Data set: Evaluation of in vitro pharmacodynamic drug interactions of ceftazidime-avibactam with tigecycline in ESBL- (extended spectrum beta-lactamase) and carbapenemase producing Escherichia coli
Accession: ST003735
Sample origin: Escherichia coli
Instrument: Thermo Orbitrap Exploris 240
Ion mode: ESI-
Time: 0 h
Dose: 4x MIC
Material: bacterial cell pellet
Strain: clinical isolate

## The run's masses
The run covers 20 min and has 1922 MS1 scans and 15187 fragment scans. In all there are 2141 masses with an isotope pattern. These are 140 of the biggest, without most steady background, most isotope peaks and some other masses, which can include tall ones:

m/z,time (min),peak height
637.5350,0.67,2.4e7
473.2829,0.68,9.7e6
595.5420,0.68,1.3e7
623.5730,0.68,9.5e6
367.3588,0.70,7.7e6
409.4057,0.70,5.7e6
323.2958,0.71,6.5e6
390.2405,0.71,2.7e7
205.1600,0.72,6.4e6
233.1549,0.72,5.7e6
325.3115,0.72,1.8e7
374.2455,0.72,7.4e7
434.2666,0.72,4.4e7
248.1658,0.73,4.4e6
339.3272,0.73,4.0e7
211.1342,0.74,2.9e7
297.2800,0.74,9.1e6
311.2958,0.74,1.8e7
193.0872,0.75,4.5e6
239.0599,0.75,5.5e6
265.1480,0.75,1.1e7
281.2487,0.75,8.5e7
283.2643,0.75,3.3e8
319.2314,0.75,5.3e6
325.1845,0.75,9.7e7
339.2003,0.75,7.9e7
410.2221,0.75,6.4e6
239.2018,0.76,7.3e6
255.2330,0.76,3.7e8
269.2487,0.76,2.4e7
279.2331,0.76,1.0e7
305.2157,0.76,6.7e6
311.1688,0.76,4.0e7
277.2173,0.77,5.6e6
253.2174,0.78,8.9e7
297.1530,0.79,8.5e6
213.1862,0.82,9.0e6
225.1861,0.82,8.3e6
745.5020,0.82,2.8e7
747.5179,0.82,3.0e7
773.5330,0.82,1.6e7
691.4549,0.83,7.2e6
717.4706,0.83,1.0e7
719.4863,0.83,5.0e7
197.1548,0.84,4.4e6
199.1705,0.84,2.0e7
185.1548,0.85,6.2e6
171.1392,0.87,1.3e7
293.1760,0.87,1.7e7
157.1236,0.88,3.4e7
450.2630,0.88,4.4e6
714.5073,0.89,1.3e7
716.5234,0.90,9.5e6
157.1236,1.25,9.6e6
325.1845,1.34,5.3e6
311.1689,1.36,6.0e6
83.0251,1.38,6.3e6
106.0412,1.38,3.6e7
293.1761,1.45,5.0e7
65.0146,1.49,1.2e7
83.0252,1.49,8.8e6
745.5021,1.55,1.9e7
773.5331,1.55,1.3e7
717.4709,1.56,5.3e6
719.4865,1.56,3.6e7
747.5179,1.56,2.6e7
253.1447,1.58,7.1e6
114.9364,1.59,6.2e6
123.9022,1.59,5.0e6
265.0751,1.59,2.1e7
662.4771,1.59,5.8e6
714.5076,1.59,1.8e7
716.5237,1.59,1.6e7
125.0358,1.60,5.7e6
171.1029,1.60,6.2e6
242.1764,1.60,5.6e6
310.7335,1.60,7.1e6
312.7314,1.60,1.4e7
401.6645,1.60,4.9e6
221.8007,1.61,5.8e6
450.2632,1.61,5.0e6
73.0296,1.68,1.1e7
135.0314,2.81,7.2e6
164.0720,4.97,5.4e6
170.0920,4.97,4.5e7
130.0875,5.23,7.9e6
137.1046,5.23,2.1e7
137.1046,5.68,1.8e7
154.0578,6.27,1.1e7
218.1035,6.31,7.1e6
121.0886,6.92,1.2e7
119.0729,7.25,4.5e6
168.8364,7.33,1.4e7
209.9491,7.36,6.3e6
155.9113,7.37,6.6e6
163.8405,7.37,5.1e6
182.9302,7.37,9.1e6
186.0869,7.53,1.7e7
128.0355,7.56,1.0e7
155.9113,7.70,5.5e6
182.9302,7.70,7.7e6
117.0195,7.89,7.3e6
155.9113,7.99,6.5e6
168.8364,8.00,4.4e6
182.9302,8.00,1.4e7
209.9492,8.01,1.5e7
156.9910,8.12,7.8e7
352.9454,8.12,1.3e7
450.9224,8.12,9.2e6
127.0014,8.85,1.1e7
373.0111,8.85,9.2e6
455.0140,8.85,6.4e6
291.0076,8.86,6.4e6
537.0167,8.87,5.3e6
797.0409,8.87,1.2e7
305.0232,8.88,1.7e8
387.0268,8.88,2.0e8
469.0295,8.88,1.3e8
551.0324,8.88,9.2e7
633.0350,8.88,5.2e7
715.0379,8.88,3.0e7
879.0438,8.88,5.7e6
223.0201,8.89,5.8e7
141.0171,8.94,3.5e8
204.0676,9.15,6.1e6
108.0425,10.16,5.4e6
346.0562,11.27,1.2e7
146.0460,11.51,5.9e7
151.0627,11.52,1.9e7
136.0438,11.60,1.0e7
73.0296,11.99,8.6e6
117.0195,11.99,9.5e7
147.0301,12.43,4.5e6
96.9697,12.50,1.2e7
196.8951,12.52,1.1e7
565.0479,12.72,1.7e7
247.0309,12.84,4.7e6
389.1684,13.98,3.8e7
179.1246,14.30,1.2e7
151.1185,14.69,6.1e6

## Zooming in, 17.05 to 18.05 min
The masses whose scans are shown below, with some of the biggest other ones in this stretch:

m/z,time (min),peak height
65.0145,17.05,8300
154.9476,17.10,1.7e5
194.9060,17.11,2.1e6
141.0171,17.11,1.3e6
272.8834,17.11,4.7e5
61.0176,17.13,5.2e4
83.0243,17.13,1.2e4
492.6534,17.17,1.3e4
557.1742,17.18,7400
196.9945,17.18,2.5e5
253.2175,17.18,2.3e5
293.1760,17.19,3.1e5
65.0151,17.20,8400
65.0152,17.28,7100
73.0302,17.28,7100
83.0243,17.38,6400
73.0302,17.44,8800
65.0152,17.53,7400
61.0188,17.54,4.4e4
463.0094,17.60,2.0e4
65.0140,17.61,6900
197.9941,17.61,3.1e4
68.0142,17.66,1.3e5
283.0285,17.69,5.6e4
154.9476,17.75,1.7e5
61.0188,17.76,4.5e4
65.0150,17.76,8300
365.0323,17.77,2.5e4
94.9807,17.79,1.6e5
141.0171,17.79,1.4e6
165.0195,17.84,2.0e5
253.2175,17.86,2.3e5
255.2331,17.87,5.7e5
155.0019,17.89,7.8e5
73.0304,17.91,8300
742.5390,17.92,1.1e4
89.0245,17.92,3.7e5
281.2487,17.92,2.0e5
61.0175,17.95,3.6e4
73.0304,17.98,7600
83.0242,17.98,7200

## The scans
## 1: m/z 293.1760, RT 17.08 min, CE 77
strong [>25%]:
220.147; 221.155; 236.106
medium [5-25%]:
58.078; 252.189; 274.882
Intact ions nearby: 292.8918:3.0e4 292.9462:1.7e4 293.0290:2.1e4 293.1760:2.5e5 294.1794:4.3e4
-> Candidate ion formulas, none certain: C17H25O4- 0.90.

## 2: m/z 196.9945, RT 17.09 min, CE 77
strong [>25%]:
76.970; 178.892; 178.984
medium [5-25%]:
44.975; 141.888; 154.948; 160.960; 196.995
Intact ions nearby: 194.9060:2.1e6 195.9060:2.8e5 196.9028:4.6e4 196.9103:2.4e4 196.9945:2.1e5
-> Reads as inorganic or metal-containing ion.

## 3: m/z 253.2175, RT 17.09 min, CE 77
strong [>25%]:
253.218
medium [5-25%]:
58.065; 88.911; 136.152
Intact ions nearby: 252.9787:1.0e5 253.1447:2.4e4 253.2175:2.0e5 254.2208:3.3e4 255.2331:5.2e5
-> The ion is C16H29O2-.

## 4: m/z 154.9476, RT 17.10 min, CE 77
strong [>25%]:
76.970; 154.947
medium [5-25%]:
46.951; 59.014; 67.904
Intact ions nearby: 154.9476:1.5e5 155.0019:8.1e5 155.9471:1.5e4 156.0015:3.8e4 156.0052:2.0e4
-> Reads as inorganic or metal-containing ion. The spectrum may be mixed.

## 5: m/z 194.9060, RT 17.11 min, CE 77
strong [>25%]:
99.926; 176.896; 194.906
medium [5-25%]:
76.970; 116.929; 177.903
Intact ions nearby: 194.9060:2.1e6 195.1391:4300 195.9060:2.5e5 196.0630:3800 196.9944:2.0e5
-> Reads as inorganic or metal-containing ion.

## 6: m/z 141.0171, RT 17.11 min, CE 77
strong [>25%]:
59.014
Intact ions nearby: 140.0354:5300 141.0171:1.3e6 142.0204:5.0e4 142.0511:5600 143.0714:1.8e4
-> Best ion formula, uncertain: C4H6NaO4-. Another ion of the same compound would help confirm this.
Annotated peaks: 59.014 C2H3O2- loss of C2H3NaO2

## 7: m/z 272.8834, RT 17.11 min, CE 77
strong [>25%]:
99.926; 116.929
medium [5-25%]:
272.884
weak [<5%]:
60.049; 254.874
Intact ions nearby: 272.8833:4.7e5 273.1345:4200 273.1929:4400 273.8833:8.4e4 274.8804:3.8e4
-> Reads as inorganic or metal-containing ion. A better scan would help confirm this.

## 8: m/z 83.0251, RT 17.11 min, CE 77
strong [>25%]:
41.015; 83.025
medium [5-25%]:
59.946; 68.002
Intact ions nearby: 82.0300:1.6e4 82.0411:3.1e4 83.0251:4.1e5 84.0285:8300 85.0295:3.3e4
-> Likely formula C3H4N2O ([M-H]-, ion C3H3N2O-).
Candidates for C3H4N2O [M-H]-, with the chance of each: 0.11 1,3-Dihydroimidazol-2-one, O=c1[nH]cc[nH]1; 0.89 not listed
Annotated peaks: 68.002 C2N2O-•; 83.025 C3H3N2O- precursor

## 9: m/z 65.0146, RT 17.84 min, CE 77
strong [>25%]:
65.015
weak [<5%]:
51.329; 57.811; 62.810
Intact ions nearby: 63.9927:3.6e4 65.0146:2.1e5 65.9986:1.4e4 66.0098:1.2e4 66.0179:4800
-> The ion is C3HN2-. A better scan would help confirm this.

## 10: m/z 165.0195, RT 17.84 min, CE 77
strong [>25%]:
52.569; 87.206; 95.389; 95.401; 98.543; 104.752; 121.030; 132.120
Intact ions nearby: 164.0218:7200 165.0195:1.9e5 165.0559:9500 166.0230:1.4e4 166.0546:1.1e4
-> The ion is C8H5O4-. A better scan would help confirm this. Some main peaks are unassigned, so the spectrum may be mixed.

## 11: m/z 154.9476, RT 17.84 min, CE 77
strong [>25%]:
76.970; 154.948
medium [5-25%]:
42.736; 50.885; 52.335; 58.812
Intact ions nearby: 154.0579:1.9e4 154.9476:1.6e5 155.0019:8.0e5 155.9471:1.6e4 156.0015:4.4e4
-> The ion is C2H3O4S2-. A better scan would help confirm this. The spectrum may be mixed.

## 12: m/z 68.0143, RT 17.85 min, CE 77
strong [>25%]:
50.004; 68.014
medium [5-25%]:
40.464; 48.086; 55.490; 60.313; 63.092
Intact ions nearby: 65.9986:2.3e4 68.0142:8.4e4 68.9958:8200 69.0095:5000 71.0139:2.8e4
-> Likely formula C3H3NO ([M-H]-, ion C3H2NO-).
Annotated peaks: 50.004 C3N- loss of H2O; 68.014 C3H2NO- precursor

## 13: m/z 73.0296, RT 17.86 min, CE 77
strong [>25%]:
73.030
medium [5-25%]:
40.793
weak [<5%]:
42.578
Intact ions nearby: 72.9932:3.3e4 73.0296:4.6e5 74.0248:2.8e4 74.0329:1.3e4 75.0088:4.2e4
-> The ion is C3H5O2-. A better scan would help confirm this.

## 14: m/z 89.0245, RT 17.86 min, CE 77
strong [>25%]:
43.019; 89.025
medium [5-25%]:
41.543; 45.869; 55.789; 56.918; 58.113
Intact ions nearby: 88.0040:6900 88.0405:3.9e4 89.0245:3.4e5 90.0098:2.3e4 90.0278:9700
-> The ion is C3H5O3-. A better scan would help confirm this.

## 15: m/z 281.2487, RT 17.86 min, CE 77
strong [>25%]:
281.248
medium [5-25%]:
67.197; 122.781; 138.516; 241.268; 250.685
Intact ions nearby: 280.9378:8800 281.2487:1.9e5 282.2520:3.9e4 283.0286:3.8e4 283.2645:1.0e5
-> The ion is C18H33O2-. A better scan would help confirm this.

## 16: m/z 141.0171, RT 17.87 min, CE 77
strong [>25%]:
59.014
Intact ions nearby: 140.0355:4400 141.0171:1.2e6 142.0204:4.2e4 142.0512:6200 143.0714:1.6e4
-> Best ion formula, uncertain: C4H6NaO4-. Another ion of the same compound would help confirm this.
Annotated peaks: 59.014 C2H3O2- loss of C2H3NaO2

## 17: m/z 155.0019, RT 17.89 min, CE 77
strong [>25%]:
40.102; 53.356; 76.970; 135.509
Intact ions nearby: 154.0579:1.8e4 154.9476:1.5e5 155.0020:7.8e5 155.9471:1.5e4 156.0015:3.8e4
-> The ion is C3H7O5S-. A better scan would help confirm this.

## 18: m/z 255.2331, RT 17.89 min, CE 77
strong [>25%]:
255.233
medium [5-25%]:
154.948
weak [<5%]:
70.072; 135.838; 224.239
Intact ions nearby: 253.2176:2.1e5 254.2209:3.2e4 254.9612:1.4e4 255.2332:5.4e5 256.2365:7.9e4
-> Best ion formula, uncertain: C16H31O2-.

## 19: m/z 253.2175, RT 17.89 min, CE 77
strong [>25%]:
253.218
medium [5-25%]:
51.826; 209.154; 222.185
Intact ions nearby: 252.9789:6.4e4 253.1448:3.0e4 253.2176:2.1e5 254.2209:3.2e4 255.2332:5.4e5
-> The ion is C16H29O2-. A better scan would help confirm this.

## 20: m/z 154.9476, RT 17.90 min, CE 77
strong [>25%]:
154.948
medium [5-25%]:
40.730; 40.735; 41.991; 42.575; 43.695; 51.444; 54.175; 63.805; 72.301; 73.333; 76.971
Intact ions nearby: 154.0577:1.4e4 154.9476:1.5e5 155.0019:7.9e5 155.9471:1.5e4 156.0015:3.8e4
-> Best ion formula, uncertain: C2H3O4S2-. A better scan would help confirm this. The spectrum may be mixed.

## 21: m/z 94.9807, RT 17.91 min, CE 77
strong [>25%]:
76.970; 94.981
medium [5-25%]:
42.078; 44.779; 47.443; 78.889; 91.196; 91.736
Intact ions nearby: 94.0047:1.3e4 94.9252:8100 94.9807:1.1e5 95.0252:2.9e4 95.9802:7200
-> Likely formula CH4O3S ([M-H]-, ion CH3O3S-). A better scan would help confirm this.
Candidates for CH4O3S [M-H]-, with the chance of each: 0.29 Methanesulfonic acid, CS(=O)(=O)O; 0.04 C=S(=O)(O)O; 0.03 hydroxymethanesulfinic acid, O=S(O)CO; 0.64 not listed
Annotated peaks: 76.970 CHO2S- loss of H2O; 94.981 CH3O3S- precursor

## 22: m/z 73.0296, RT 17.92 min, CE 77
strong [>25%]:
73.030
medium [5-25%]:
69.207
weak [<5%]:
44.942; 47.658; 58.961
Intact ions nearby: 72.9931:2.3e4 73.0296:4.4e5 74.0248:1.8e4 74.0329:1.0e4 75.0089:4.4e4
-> The ion is C3H5O2-. A better scan would help confirm this.

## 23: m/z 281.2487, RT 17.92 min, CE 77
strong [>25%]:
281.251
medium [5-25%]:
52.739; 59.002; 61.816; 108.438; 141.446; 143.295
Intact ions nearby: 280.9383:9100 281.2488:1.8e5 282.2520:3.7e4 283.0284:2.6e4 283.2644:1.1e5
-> The ion is C18H33O2-. A better scan would help confirm this.

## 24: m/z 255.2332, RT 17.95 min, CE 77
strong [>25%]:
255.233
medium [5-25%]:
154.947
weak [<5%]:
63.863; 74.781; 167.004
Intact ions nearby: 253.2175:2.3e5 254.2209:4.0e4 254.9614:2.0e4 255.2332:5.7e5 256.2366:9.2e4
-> The ion is C16H31O2-. A better scan would help confirm this.

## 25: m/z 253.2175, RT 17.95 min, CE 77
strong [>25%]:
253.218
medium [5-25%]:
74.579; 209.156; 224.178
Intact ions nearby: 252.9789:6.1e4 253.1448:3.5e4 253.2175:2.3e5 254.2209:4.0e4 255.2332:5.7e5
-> The ion is C16H29O2-. A better scan would help confirm this.

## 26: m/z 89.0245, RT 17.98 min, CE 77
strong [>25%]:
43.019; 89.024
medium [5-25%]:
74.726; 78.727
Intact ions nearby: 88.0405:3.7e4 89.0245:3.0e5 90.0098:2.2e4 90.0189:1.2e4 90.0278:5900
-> The ion is C3H5O3-. A better scan would help confirm this.
Annotated peaks: 43.019 C2H3O- loss of CH2O2; 89.024 C3H5O3- precursor

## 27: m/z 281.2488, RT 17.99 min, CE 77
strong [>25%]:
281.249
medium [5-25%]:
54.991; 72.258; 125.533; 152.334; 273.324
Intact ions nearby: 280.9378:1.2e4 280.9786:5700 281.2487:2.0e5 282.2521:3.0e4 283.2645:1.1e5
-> The ion is C18H33O2-. A better scan would help confirm this.

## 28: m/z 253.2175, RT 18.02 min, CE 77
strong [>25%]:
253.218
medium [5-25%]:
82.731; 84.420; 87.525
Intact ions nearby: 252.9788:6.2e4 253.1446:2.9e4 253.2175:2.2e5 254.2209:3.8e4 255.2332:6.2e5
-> The ion is C16H29O2-. A better scan would help confirm this.

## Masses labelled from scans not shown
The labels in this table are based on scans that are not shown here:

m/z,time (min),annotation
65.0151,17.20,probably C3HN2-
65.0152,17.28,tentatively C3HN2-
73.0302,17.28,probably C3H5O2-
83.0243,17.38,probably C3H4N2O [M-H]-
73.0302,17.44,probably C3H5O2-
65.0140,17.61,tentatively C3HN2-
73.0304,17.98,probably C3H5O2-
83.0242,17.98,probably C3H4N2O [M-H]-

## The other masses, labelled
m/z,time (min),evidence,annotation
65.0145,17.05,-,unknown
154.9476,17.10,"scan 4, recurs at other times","probably an inorganic or metal-containing ion (perhaps background, or a peak's tail)"
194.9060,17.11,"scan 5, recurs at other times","probably an inorganic or metal-containing ion (perhaps background, or a peak's tail)"
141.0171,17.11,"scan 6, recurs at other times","tentatively C4H6NaO4- (perhaps background, or a peak's tail)"
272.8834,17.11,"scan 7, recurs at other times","probably an inorganic or metal-containing ion (perhaps background, or a peak's tail)"
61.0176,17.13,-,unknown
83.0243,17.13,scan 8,probably C3H4N2O [M-H]-
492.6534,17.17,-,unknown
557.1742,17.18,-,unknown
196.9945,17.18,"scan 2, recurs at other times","probably an inorganic or metal-containing ion (perhaps background, or a peak's tail)"
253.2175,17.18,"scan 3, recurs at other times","probably C16H29O2- (perhaps background, or a peak's tail)"
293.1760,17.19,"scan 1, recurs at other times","unknown (perhaps background, or a peak's tail)"
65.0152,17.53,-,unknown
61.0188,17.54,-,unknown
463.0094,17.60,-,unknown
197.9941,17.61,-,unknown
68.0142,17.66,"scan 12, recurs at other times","probably C3H3NO [M-H]- (perhaps background, or a peak's tail)"
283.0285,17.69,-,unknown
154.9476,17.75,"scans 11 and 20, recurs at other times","probably C2H3O4S2- (the spectrum may be mixed) (perhaps background, or a peak's tail)"
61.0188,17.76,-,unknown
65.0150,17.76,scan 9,probably C3HN2-
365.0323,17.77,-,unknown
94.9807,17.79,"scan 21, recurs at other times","probably CH4O3S [M-H]- (perhaps background, or a peak's tail)"
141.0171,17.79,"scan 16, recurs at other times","tentatively C4H6NaO4- (perhaps background, or a peak's tail)"
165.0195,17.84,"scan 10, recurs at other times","probably C8H5O4- (the spectrum may be mixed) (perhaps background, or a peak's tail)"
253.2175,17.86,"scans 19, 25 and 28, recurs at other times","probably C16H29O2- (perhaps background, or a peak's tail)"
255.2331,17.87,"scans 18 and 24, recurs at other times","tentatively C16H31O2- (perhaps background, or a peak's tail)"
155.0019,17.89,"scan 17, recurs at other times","probably C3H7O5S- (perhaps background, or a peak's tail)"
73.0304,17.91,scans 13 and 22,probably C3H5O2-
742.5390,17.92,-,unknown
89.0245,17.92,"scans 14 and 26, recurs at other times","probably C3H5O3- (perhaps background, or a peak's tail)"
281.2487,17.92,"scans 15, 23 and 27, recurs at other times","probably C18H33O2- (perhaps background, or a peak's tail)"
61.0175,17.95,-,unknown